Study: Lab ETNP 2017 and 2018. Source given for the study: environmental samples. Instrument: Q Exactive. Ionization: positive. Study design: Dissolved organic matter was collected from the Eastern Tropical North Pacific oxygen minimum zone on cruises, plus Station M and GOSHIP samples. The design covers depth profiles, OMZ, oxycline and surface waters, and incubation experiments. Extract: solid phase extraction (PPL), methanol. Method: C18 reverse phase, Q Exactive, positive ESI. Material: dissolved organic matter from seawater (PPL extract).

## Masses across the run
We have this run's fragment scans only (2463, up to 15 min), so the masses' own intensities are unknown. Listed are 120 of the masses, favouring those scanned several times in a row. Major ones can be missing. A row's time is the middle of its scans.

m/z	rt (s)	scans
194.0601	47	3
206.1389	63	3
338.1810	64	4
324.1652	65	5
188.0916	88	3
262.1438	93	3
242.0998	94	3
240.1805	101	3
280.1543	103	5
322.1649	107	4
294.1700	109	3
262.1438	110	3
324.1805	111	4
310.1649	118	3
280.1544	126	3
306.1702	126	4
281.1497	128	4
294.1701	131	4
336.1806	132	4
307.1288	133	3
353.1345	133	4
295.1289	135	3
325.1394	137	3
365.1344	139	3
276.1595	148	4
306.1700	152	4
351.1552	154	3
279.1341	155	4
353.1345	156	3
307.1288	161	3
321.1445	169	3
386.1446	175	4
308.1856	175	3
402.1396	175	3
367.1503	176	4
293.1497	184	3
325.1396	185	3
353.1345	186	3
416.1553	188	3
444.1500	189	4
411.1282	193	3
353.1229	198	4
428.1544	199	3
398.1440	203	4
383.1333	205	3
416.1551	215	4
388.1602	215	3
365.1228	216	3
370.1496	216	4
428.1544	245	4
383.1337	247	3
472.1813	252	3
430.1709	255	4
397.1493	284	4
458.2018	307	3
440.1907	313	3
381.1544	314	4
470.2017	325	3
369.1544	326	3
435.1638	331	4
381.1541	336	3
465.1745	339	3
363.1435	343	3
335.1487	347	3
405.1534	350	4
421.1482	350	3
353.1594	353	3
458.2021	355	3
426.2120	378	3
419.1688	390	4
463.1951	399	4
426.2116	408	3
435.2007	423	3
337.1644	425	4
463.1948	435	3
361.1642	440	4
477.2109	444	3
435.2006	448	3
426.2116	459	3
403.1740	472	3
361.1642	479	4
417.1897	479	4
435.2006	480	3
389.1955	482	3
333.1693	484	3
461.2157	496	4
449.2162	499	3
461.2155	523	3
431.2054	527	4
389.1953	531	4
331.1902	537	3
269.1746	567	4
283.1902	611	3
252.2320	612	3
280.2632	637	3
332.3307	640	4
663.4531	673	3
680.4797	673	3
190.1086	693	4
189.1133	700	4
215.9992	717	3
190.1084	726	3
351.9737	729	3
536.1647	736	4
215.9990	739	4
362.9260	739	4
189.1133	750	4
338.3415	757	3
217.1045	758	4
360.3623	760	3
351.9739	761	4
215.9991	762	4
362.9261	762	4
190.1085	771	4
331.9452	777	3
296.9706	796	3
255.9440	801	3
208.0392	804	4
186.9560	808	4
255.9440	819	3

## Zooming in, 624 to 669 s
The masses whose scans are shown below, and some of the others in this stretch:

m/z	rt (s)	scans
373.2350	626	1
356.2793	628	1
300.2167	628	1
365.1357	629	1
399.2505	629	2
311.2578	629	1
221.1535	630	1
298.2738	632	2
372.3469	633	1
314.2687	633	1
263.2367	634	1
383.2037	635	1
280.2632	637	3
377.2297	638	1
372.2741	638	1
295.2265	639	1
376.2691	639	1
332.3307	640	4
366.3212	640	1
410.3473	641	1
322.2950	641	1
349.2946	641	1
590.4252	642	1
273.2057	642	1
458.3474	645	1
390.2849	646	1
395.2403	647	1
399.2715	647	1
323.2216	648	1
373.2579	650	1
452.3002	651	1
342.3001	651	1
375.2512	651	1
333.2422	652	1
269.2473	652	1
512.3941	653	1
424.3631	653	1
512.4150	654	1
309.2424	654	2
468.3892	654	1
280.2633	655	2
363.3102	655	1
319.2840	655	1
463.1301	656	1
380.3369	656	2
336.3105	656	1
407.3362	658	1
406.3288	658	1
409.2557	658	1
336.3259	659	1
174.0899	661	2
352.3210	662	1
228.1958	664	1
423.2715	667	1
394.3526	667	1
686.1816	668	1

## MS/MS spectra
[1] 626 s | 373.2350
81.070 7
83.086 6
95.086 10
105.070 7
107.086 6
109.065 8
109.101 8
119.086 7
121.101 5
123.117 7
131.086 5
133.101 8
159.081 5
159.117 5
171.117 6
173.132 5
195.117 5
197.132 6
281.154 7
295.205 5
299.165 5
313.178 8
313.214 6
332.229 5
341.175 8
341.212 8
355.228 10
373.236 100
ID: Tentative composition C18H38KO5+. Another ion of the same compound would help confirm this.

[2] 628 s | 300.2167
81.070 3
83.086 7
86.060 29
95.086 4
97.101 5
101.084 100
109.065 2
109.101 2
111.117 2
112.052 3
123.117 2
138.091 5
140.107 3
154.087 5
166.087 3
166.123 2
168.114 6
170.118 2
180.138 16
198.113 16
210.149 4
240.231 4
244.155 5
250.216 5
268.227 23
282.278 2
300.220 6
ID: Likely formula C16H29NO4 ([M+H]+, ion C16H30NO4+).
Peak formulas, by exact mass: 300.220 = C16H30NO4+ (precursor); 244.155 = C12H22NO4+ (loss of C4H8); 210.149 = C12H20NO2+ (loss of C4H10O2); 198.113 = C10H16NO3+; 180.138 = C11H18NO+; 154.087 = C8H12NO2+; 138.091 = C8H12NO+; 97.101 = C7H13+; 86.060 = C4H8NO+; 83.086 = C6H11+

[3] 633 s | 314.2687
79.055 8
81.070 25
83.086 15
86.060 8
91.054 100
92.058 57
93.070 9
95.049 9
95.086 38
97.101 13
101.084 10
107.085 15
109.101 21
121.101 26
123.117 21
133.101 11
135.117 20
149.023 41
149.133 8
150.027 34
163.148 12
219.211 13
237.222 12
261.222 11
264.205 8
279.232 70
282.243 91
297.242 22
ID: Ion formula C18H36NO3+; adduct and structure open.
Peak formulas, by exact mass: 297.242 = C18H33O3+ (loss of NH3); 282.243 = C17H32NO2+ (loss of CH4O); 279.232 = C18H31O2+ (loss of H2O + NH3); 237.222 = C16H29O+ (loss of C2H7NO2); 219.211 = C16H27+; 163.148 = C12H19+; 149.133 = C11H17+; 135.117 = C10H15+; 133.101 = C10H13+; 123.117 = C9H15+; 121.101 = C9H13+; 109.101 = C8H13+; 107.085 = C8H11+; 97.101 = C7H13+; 95.086 = C7H11+; 95.049 = C6H7O+; 93.070 = C7H9+; 91.054 = C7H7+; 86.060 = C4H8NO+; 83.086 = C6H11+; 81.070 = C6H9+; 79.055 = C6H7+

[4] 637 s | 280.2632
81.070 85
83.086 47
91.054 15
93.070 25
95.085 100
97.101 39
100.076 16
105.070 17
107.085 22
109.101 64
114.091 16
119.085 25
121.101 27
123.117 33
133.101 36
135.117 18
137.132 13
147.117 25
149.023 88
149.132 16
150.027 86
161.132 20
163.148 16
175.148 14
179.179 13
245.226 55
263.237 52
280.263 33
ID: Tentatively the lipid FA 18:2 amide (C18H33NO, [M+H]+).
Peak formulas, by exact mass: 280.263 = C18H34NO+ (precursor); 263.237 = C18H31O+ (loss of NH3); 245.226 = C18H29+ (loss of H2O + NH3); 179.179 = C13H23+; 163.148 = C12H19+; 149.132 = C11H17+; 147.117 = C11H15+; 137.132 = C10H17+; 135.117 = C10H15+; 133.101 = C10H13+; 123.117 = C9H15+; 121.101 = C9H13+; 119.085 = C9H11+; 114.091 = C6H12NO+; 109.101 = C8H13+; 107.085 = C8H11+; 105.070 = C8H9+; 100.076 = C5H10NO+; 97.101 = C7H13+; 95.085 = C7H11+; 93.070 = C7H9+; 91.054 = C7H7+; 83.086 = C6H11+; 81.070 = C6H9+

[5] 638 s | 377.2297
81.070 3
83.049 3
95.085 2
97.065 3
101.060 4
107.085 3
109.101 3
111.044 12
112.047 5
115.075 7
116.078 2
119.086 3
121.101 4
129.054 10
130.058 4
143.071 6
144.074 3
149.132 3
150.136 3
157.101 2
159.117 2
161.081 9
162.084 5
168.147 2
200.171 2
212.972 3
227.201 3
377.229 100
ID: Likely formula C20H34O5 ([M+Na]+, ion C20H34NaO5+).
Peak formulas, by exact mass: 377.229 = C20H34NaO5+ (precursor); 227.201 = C14H27O2+; 161.081 = C7H13O4+; 159.117 = C12H15+; 157.101 = C12H13+; 149.132 = C11H17+; 143.071 = C7H11O3+; 129.054 = C6H9O3+; 121.101 = C9H13+; 119.086 = C9H11+; 115.075 = C6H11O2+; 111.044 = C6H7O2+; 109.101 = C8H13+; 107.085 = C8H11+; 101.060 = C5H9O2+; 97.065 = C6H9O+; 95.085 = C7H11+; 83.049 = C5H7O+; 81.070 = C6H9+

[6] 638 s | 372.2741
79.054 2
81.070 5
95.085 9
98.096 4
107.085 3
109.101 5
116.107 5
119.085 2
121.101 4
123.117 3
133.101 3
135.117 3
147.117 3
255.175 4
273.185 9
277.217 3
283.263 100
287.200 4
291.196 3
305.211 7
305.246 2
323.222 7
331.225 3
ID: Appears at about the same time as scan 5, and the two masses fit one molecule, C20H34O5, as [M+Na]+ there and [M+NH4]+ here. Without that clue: Formula candidates: C20H38NO5+, score 0.87. Assuming C20H38NO5+: fragment formulas: 323.222 C19H31O4+, 305.211 C19H29O3+, 287.200 C19H27O2+, 283.263 C18H35O2+, 273.185 C18H25O2+, 121.101 C9H13+, 109.101 C8H13+, 95.085 C7H11+, 81.070 C6H9+. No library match.

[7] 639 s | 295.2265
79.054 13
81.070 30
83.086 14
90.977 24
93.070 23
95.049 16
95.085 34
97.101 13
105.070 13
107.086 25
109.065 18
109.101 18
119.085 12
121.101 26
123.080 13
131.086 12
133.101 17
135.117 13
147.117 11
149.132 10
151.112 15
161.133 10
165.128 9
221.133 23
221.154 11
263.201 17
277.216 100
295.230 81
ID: Tentative: FA 18:3;O (C18H30O3, [M+H]+). Belongs to fatty acid.
Peak formulas, by exact mass: 295.230 = C18H31O3+ (precursor); 277.216 = C18H29O2+ (loss of H2O); 165.128 = C11H17O+; 161.133 = C12H17+; 151.112 = C10H15O+; 149.132 = C11H17+; 147.117 = C11H15+; 135.117 = C10H15+; 133.101 = C10H13+; 131.086 = C10H11+; 123.080 = C8H11O+; 121.101 = C9H13+; 119.085 = C9H11+; 109.101 = C8H13+; 107.086 = C8H11+; 105.070 = C8H9+; 97.101 = C7H13+; 95.085 = C7H11+; 95.049 = C6H7O+; 93.070 = C7H9+; 83.086 = C6H11+; 81.070 = C6H9+; 79.054 = C6H7+

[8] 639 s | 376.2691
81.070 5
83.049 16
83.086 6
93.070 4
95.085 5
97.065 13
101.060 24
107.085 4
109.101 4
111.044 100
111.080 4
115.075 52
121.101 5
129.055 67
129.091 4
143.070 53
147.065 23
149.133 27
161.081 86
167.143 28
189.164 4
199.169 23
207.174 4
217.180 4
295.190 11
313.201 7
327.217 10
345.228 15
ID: Ion formula C19H38NO6+; adduct and structure open. Class: Fatty Acyls.
Peak formulas, by exact mass: 345.228 = C18H33O6+ (loss of CH5N); 327.217 = C18H31O5+; 313.201 = C17H29O5+; 295.190 = C17H27O4+; 199.169 = C12H23O2+; 167.143 = C11H19O+; 161.081 = C7H13O4+; 149.133 = C11H17+; 147.065 = C6H11O4+; 143.070 = C7H11O3+; 129.091 = C7H13O2+; 129.055 = C6H9O3+; 121.101 = C9H13+; 115.075 = C6H11O2+; 111.044 = C6H7O2+; 107.085 = C8H11+; 101.060 = C5H9O2+; 97.065 = C6H9O+; 95.085 = C7H11+; 83.086 = C6H11+; 83.049 = C5H7O+; 81.070 = C6H9+

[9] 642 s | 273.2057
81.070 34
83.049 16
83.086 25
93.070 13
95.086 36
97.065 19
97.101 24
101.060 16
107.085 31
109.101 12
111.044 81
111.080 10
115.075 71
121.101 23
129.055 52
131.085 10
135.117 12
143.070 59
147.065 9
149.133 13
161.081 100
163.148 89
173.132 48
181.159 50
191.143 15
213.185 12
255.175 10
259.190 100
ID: Likely formula C15H28O4 ([M+H]+, ion C15H29O4+). Class: Fatty Acyls.
Peak formulas, by exact mass: 259.190 = C14H27O4+ (loss of CH2); 213.185 = C13H25O2+ (loss of C2H4O2); 191.143 = C13H19O+; 181.159 = C12H21O+ (loss of C3H8O3); 173.132 = C13H17+; 163.148 = C12H19+; 161.081 = C7H13O4+; 149.133 = C11H17+; 147.065 = C6H11O4+; 143.070 = C7H11O3+; 135.117 = C10H15+; 131.085 = C10H11+; 129.055 = C6H9O3+; 121.101 = C9H13+; 115.075 = C6H11O2+; 111.080 = C7H11O+; 111.044 = C6H7O2+; 109.101 = C8H13+; 107.085 = C8H11+; 101.060 = C5H9O2+; 97.101 = C7H13+; 97.065 = C6H9O+; 95.086 = C7H11+; 93.070 = C7H9+; 83.086 = C6H11+; 83.049 = C5H7O+; 81.070 = C6H9+

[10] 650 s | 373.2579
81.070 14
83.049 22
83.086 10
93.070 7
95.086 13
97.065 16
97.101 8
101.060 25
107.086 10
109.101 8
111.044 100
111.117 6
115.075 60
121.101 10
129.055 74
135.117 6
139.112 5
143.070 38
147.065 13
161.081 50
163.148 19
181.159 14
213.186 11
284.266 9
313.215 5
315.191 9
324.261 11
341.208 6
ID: Likely formula C20H36O6 ([M+H]+, ion C20H37O6+). Class: Fatty Acyls.
Peak formulas, by exact mass: 213.186 = C13H25O2+; 181.159 = C12H21O+; 163.148 = C12H19+; 161.081 = C7H13O4+; 147.065 = C6H11O4+; 143.070 = C7H11O3+; 139.112 = C9H15O+; 135.117 = C10H15+; 129.055 = C6H9O3+; 121.101 = C9H13+; 115.075 = C6H11O2+; 111.117 = C8H15+; 111.044 = C6H7O2+; 109.101 = C8H13+; 107.086 = C8H11+; 101.060 = C5H9O2+; 97.101 = C7H13+; 97.065 = C6H9O+; 95.086 = C7H11+; 93.070 = C7H9+; 83.086 = C6H11+; 83.049 = C5H7O+; 81.070 = C6H9+

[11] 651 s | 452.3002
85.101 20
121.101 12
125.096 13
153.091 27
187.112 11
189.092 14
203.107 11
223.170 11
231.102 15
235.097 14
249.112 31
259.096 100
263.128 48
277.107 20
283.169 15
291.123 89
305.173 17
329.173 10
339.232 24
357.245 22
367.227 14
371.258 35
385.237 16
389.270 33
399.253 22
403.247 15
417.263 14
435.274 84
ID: Likely formula C25H38O6 ([M+NH4]+, ion C25H42NO6+).
Peak formulas, by exact mass: 435.274 = C25H39O6+ (loss of NH3); 417.263 = C25H37O5+ (loss of H2O + NH3); 403.247 = C24H35O5+; 399.253 = C25H35O4+ (loss of 2 H2O + NH3); 385.237 = C24H33O4+; 371.258 = C24H35O3+; 367.227 = C24H31O3+; 339.232 = C23H31O2+; 263.128 = C15H19O4+; 249.112 = C14H17O4+; 235.097 = C13H15O4+; 231.102 = C14H15O3+; 223.170 = C14H23O2+; 203.107 = C13H15O2+; 189.092 = C12H13O2+; 187.112 = C13H15O+; 153.091 = C9H13O2+; 125.096 = C8H13O+; 121.101 = C9H13+; 85.101 = C6H13+

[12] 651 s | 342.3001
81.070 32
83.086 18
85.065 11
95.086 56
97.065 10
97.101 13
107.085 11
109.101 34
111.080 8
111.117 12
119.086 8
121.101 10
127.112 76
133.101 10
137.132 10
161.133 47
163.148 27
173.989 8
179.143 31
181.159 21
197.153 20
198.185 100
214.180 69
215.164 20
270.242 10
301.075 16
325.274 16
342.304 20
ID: Ion formula C20H40NO3+; adduct and structure open.
Peak formulas, by exact mass: 342.304 = C20H40NO3+ (precursor); 325.274 = C20H37O3+ (loss of NH3); 270.242 = C16H32NO2+ (loss of C4H8O); 215.164 = C12H23O3+; 214.180 = C12H24NO2+; 198.185 = C12H24NO+; 197.153 = C12H21O2+; 181.159 = C12H21O+; 179.143 = C12H19O+; 163.148 = C12H19+; 161.133 = C12H17+; 137.132 = C10H17+; 133.101 = C10H13+; 127.112 = C8H15O+; 121.101 = C9H13+; 119.086 = C9H11+; 111.117 = C8H15+; 111.080 = C7H11O+; 109.101 = C8H13+; 107.085 = C8H11+; 97.101 = C7H13+; 97.065 = C6H9O+; 95.086 = C7H11+; 85.065 = C5H9O+; 83.086 = C6H11+; 81.070 = C6H9+

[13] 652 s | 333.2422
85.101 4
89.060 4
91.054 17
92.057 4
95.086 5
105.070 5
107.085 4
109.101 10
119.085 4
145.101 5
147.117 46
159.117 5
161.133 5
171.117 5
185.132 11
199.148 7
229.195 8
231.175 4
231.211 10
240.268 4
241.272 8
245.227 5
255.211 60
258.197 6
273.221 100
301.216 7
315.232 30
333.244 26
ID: Ion formula C21H33O3+; adduct and structure open. Class: Prenol lipids.
Peak formulas, by exact mass: 333.244 = C21H33O3+ (precursor); 315.232 = C21H31O2+ (loss of H2O); 301.216 = C20H29O2+ (loss of CH4O); 273.221 = C19H29O+ (loss of C2H4O2); 255.211 = C19H27+ (loss of C2H6O3); 245.227 = C18H29+ (loss of C3H4O3); 231.211 = C17H27+; 229.195 = C17H25+; 199.148 = C15H19+; 185.132 = C14H17+; 171.117 = C13H15+; 161.133 = C12H17+; 159.117 = C12H15+; 147.117 = C11H15+; 145.101 = C11H13+; 109.101 = C8H13+; 107.085 = C8H11+; 105.070 = C8H9+; 95.086 = C7H11+; 91.054 = C7H7+

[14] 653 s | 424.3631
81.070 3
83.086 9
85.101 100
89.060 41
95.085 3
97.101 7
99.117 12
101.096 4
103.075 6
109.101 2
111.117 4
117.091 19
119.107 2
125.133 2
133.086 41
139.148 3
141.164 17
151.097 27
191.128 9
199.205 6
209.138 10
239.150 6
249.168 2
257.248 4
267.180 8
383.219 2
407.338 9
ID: Likely formula C22H46O6 ([M+NH4]+, ion C22H50NO6+). Class: Organooxygen compounds.
Structure candidates for C22H46O6 [M+NH4]+, most likely first: CCCCCCCCCCOCC(C)OCC(C)OCCOCCOCCO (in silico): 17%; not listed: 83%
Peak formulas, by exact mass: 407.338 = C22H47O6+ (loss of NH3); 267.180 = C12H27O6+; 209.138 = C9H21O5+; 199.205 = C13H27O+; 191.128 = C9H19O4+; 151.097 = C6H15O4+; 141.164 = C10H21+; 117.091 = C6H13O2+; 111.117 = C8H15+; 103.075 = C5H11O2+; 99.117 = C7H15+; 97.101 = C7H13+; 85.101 = C6H13+; 83.086 = C6H11+

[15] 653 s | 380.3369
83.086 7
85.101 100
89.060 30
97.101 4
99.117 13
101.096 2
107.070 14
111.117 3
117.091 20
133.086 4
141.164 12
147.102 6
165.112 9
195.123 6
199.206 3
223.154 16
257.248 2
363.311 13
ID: Likely formula C20H42O5 ([M+NH4]+, ion C20H46NO5+). Class: Organooxygen compounds.
Peak formulas, by exact mass: 363.311 = C20H43O5+ (loss of NH3); 223.154 = C10H23O5+; 195.123 = C8H19O5+; 165.112 = C7H17O4+; 147.102 = C7H15O3+; 141.164 = C10H21+; 117.091 = C6H13O2+; 107.070 = C4H11O3+; 99.117 = C7H15+; 97.101 = C7H13+; 85.101 = C6H13+; 83.086 = C6H11+

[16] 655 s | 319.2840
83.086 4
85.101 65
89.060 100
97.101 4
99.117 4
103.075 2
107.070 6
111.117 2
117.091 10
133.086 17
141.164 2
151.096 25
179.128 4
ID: Ion formula C18H39O4+; adduct and structure open. Class: Organooxygen compounds.
Peak formulas, by exact mass: 151.096 = C6H15O4+; 117.091 = C6H13O2+; 107.070 = C4H11O3+; 85.101 = C6H13+; 83.086 = C6H11+

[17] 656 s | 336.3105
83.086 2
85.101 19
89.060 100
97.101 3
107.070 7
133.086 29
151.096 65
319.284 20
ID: Likely Triethylene Glycol Monododecyl Ether, CCCCCCCCCCCCOCCOCCOCCO or a close isomer (C18H38O4, [M+NH4]+). Class: Organooxygen compounds.
Peak formulas, by exact mass: 319.284 = C18H39O4+ (loss of NH3); 151.096 = C6H15O4+; 107.070 = C4H11O3+; 85.101 = C6H13+

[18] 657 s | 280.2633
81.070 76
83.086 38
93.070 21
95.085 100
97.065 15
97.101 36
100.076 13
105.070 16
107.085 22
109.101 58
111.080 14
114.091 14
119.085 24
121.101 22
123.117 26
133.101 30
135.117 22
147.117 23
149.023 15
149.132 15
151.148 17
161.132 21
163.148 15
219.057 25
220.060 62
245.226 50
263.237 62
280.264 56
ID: Probably FA 18:2 amide, C18H33NO, as [M+H]+.
Peak formulas, by exact mass: 280.264 = C18H34NO+ (precursor); 263.237 = C18H31O+ (loss of NH3); 245.226 = C18H29+ (loss of H2O + NH3); 163.148 = C12H19+; 151.148 = C11H19+; 149.132 = C11H17+; 147.117 = C11H15+; 135.117 = C10H15+; 133.101 = C10H13+; 123.117 = C9H15+; 121.101 = C9H13+; 119.085 = C9H11+; 114.091 = C6H12NO+; 111.080 = C7H11O+; 109.101 = C8H13+; 107.085 = C8H11+; 105.070 = C8H9+; 100.076 = C5H10NO+; 97.101 = C7H13+; 97.065 = C6H9O+; 95.085 = C7H11+; 93.070 = C7H9+; 83.086 = C6H11+; 81.070 = C6H9+

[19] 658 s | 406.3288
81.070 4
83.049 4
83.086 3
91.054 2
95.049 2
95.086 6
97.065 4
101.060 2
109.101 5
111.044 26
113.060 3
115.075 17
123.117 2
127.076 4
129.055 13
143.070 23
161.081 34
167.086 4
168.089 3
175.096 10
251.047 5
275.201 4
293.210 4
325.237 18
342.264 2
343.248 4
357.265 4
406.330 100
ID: Small ions: 167.086 C13H11+, 161.081 C7H13O4+, 143.070 C7H11O3+, 129.055 C6H9O3+, 127.076 C7H11O2+, 123.117 C9H15+, 115.075 C6H11O2+, 113.060 C6H9O2+, 111.044 C6H7O2+, 109.101 C8H13+, 101.060 C5H9O2+, 97.065 C6H9O+, 95.086 C7H11+, 95.049 C6H7O+, 91.054 C7H7+, 83.086 C6H11+, 83.049 C5H7O+, 81.070 C6H9+. No formula scored well. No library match.

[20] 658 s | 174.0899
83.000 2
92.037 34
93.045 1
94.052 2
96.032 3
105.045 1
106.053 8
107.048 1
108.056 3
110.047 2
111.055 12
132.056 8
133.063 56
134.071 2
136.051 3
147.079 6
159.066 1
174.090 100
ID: Neutral losses: HCN to 147.079. Small ions: 132.056 C7H6N3+. No formula scored well. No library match.

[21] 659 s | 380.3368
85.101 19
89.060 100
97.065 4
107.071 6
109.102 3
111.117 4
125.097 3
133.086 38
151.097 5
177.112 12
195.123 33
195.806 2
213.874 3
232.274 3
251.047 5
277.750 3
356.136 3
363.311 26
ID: Likely 3,6,9,12-Tetraoxatetracosan-1-ol, CCCCCCCCCCCCOCCOCCOCCOCCO or a close isomer (C20H42O5, [M+NH4]+). Class: Organooxygen compounds.
Peak formulas, by exact mass: 363.311 = C20H43O5+ (loss of NH3); 195.123 = C8H19O5+; 151.097 = C6H15O4+; 107.071 = C4H11O3+; 85.101 = C6H13+

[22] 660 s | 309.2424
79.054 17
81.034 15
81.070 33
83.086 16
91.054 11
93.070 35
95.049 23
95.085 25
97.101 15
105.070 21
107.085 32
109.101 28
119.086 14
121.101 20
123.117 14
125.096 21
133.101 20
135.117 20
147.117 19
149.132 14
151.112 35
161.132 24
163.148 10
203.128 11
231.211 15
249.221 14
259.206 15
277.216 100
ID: Probably FA 18:3;O methyl ester, C19H32O3, as [M+H]+.
Peak formulas, by exact mass: 277.216 = C18H29O2+ (loss of CH4O); 259.206 = C18H27O+; 249.221 = C17H29O+ (loss of C2H4O2); 231.211 = C17H27+ (loss of C2H6O3); 163.148 = C12H19+; 161.132 = C12H17+; 151.112 = C10H15O+; 149.132 = C11H17+; 147.117 = C11H15+; 135.117 = C10H15+; 133.101 = C10H13+; 125.096 = C8H13O+; 123.117 = C9H15+; 121.101 = C9H13+; 119.086 = C9H11+; 109.101 = C8H13+; 107.085 = C8H11+; 105.070 = C8H9+; 97.101 = C7H13+; 95.085 = C7H11+; 95.049 = C6H7O+; 93.070 = C7H9+; 91.054 = C7H7+; 83.086 = C6H11+; 81.070 = C6H9+; 81.034 = C5H5O+; 79.054 = C6H7+

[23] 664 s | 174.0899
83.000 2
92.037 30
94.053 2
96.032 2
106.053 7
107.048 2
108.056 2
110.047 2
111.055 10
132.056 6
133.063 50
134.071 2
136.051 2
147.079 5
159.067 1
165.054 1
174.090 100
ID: Neutral losses: HCN to 147.079. Small ions: 132.056 C7H6N3+. No formula scored well. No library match.

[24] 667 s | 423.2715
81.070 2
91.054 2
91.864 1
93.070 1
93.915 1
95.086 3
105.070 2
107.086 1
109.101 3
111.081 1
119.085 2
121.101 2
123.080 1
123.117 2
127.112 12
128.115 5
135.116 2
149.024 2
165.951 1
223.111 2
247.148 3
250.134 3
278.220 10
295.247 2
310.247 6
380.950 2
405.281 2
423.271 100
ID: Tentative composition C22H40NaO6+.

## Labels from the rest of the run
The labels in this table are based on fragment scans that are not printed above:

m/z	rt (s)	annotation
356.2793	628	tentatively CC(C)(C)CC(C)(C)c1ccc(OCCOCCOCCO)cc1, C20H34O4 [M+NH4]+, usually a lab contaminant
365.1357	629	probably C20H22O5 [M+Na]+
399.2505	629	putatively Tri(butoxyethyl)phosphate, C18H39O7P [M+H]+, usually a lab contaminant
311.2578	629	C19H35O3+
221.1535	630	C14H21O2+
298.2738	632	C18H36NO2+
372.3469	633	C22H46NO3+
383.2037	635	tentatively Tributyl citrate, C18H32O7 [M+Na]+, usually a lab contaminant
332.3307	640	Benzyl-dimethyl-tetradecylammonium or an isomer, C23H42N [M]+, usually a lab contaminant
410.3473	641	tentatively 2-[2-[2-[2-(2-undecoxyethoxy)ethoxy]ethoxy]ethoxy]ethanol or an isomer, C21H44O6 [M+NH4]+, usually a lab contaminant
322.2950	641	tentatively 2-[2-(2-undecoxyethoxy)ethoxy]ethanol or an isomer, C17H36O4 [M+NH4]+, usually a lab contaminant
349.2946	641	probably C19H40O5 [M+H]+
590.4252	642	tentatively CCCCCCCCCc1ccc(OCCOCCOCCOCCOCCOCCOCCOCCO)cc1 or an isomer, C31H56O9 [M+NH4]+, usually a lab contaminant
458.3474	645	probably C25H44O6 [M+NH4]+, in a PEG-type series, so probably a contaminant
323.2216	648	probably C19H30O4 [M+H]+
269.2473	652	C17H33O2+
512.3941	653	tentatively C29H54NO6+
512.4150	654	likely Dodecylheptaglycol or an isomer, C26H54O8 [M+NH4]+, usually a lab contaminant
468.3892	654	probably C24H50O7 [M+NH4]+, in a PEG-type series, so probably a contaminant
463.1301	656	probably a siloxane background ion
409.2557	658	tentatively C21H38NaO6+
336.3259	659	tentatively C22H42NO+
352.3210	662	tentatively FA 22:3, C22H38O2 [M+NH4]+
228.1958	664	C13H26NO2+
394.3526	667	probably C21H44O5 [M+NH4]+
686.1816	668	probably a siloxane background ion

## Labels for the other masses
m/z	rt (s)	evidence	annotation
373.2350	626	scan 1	tentatively C18H38KO5+
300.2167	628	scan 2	probably C16H29NO4 [M+H]+
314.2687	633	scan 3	C18H36NO3+
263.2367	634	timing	probably [M+H-NH3]+ of the molecule that gives 280.2632 (tentatively FA 18:2 amide)
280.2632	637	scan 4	tentatively FA 18:2 amide, C18H33NO [M+H]+
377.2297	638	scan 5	probably C20H34O5 [M+Na]+
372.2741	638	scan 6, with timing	probably [M+NH4]+ of the molecule that gives 377.2297 (C20H34O5)
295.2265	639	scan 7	tentatively FA 18:3;O or an isomer, C18H30O3 [M+H]+
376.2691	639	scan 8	C19H38NO6+
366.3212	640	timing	probably [M+NH4]+ of the molecule that gives 349.2946 (C19H40O5)
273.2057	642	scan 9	probably C15H28O4 [M+H]+
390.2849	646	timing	probably [M+NH4]+ of the molecule that gives 373.2579 (C20H36O6)
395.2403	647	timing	probably [M+Na]+ of the molecule that gives 373.2579 (C20H36O6)
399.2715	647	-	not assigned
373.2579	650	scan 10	probably C20H36O6 [M+H]+
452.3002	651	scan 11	probably C25H38O6 [M+NH4]+
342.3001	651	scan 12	C20H40NO3+
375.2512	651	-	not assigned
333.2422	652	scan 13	C21H33O3+
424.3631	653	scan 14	probably C22H46O6 [M+NH4]+, in a PEG-type series, so probably a contaminant
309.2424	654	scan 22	likely FA 18:3;O methyl ester, C19H32O3 [M+H]+
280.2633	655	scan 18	likely FA 18:2 amide, C18H33NO [M+H]+
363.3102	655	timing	probably [M+H]+ of the molecule that gives 380.3369 (likely 3,6,9,12-Tetraoxatetracosan-1-ol or an isomer), usually a lab contaminant
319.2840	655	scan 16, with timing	probably [M+H]+ of the molecule that gives 336.3105 (likely Triethylene Glycol Monododecyl Ether or an isomer), usually a lab contaminant
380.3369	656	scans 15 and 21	likely 3,6,9,12-Tetraoxatetracosan-1-ol or an isomer, C20H42O5 [M+NH4]+, usually a lab contaminant
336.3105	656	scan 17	likely Triethylene Glycol Monododecyl Ether or an isomer, C18H38O4 [M+NH4]+, usually a lab contaminant
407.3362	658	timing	probably [M+H]+ of the molecule that gives 424.3631 (C22H46O6), in a PEG-type series, so probably a contaminant
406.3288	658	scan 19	not assigned
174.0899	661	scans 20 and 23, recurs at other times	not assigned (perhaps background, or a peak's tail)
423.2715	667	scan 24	tentatively C22H40NaO6+

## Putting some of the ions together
- At 637 s, 2 masses probably come from one molecule, tentatively FA 18:2 amide (C18H33NO): 280.2632 [M+H]+ and 263.2367 [M+H-NH3]+.
- At 638 s, 2 masses probably come from one molecule, C20H34O5: 377.2297 [M+Na]+ and 372.2741 [M+NH4]+.
- At 641 s, 2 masses probably come from one molecule, C19H40O5: 349.2946 [M+H]+ and 366.3212 [M+NH4]+.
- At 650 s, 3 masses probably come from one molecule, C20H36O6: 373.2579 [M+H]+, 395.2403 [M+Na]+ and 390.2849 [M+NH4]+.
- At 653 s, 2 masses probably come from one molecule, C22H46O6, in a PEG-type series, so probably a contaminant: 424.3631 [M+NH4]+ and 407.3362 [M+H]+.
- At 656 s, 2 masses probably come from one molecule, likely 3,6,9,12-Tetraoxatetracosan-1-ol or an isomer (C20H42O5), usually a lab contaminant: 380.3369 [M+NH4]+ and 363.3102 [M+H]+.
- At 656 s, 2 masses probably come from one molecule, likely Triethylene Glycol Monododecyl Ether or an isomer (C18H38O4), usually a lab contaminant: 336.3105 [M+NH4]+ and 319.2840 [M+H]+.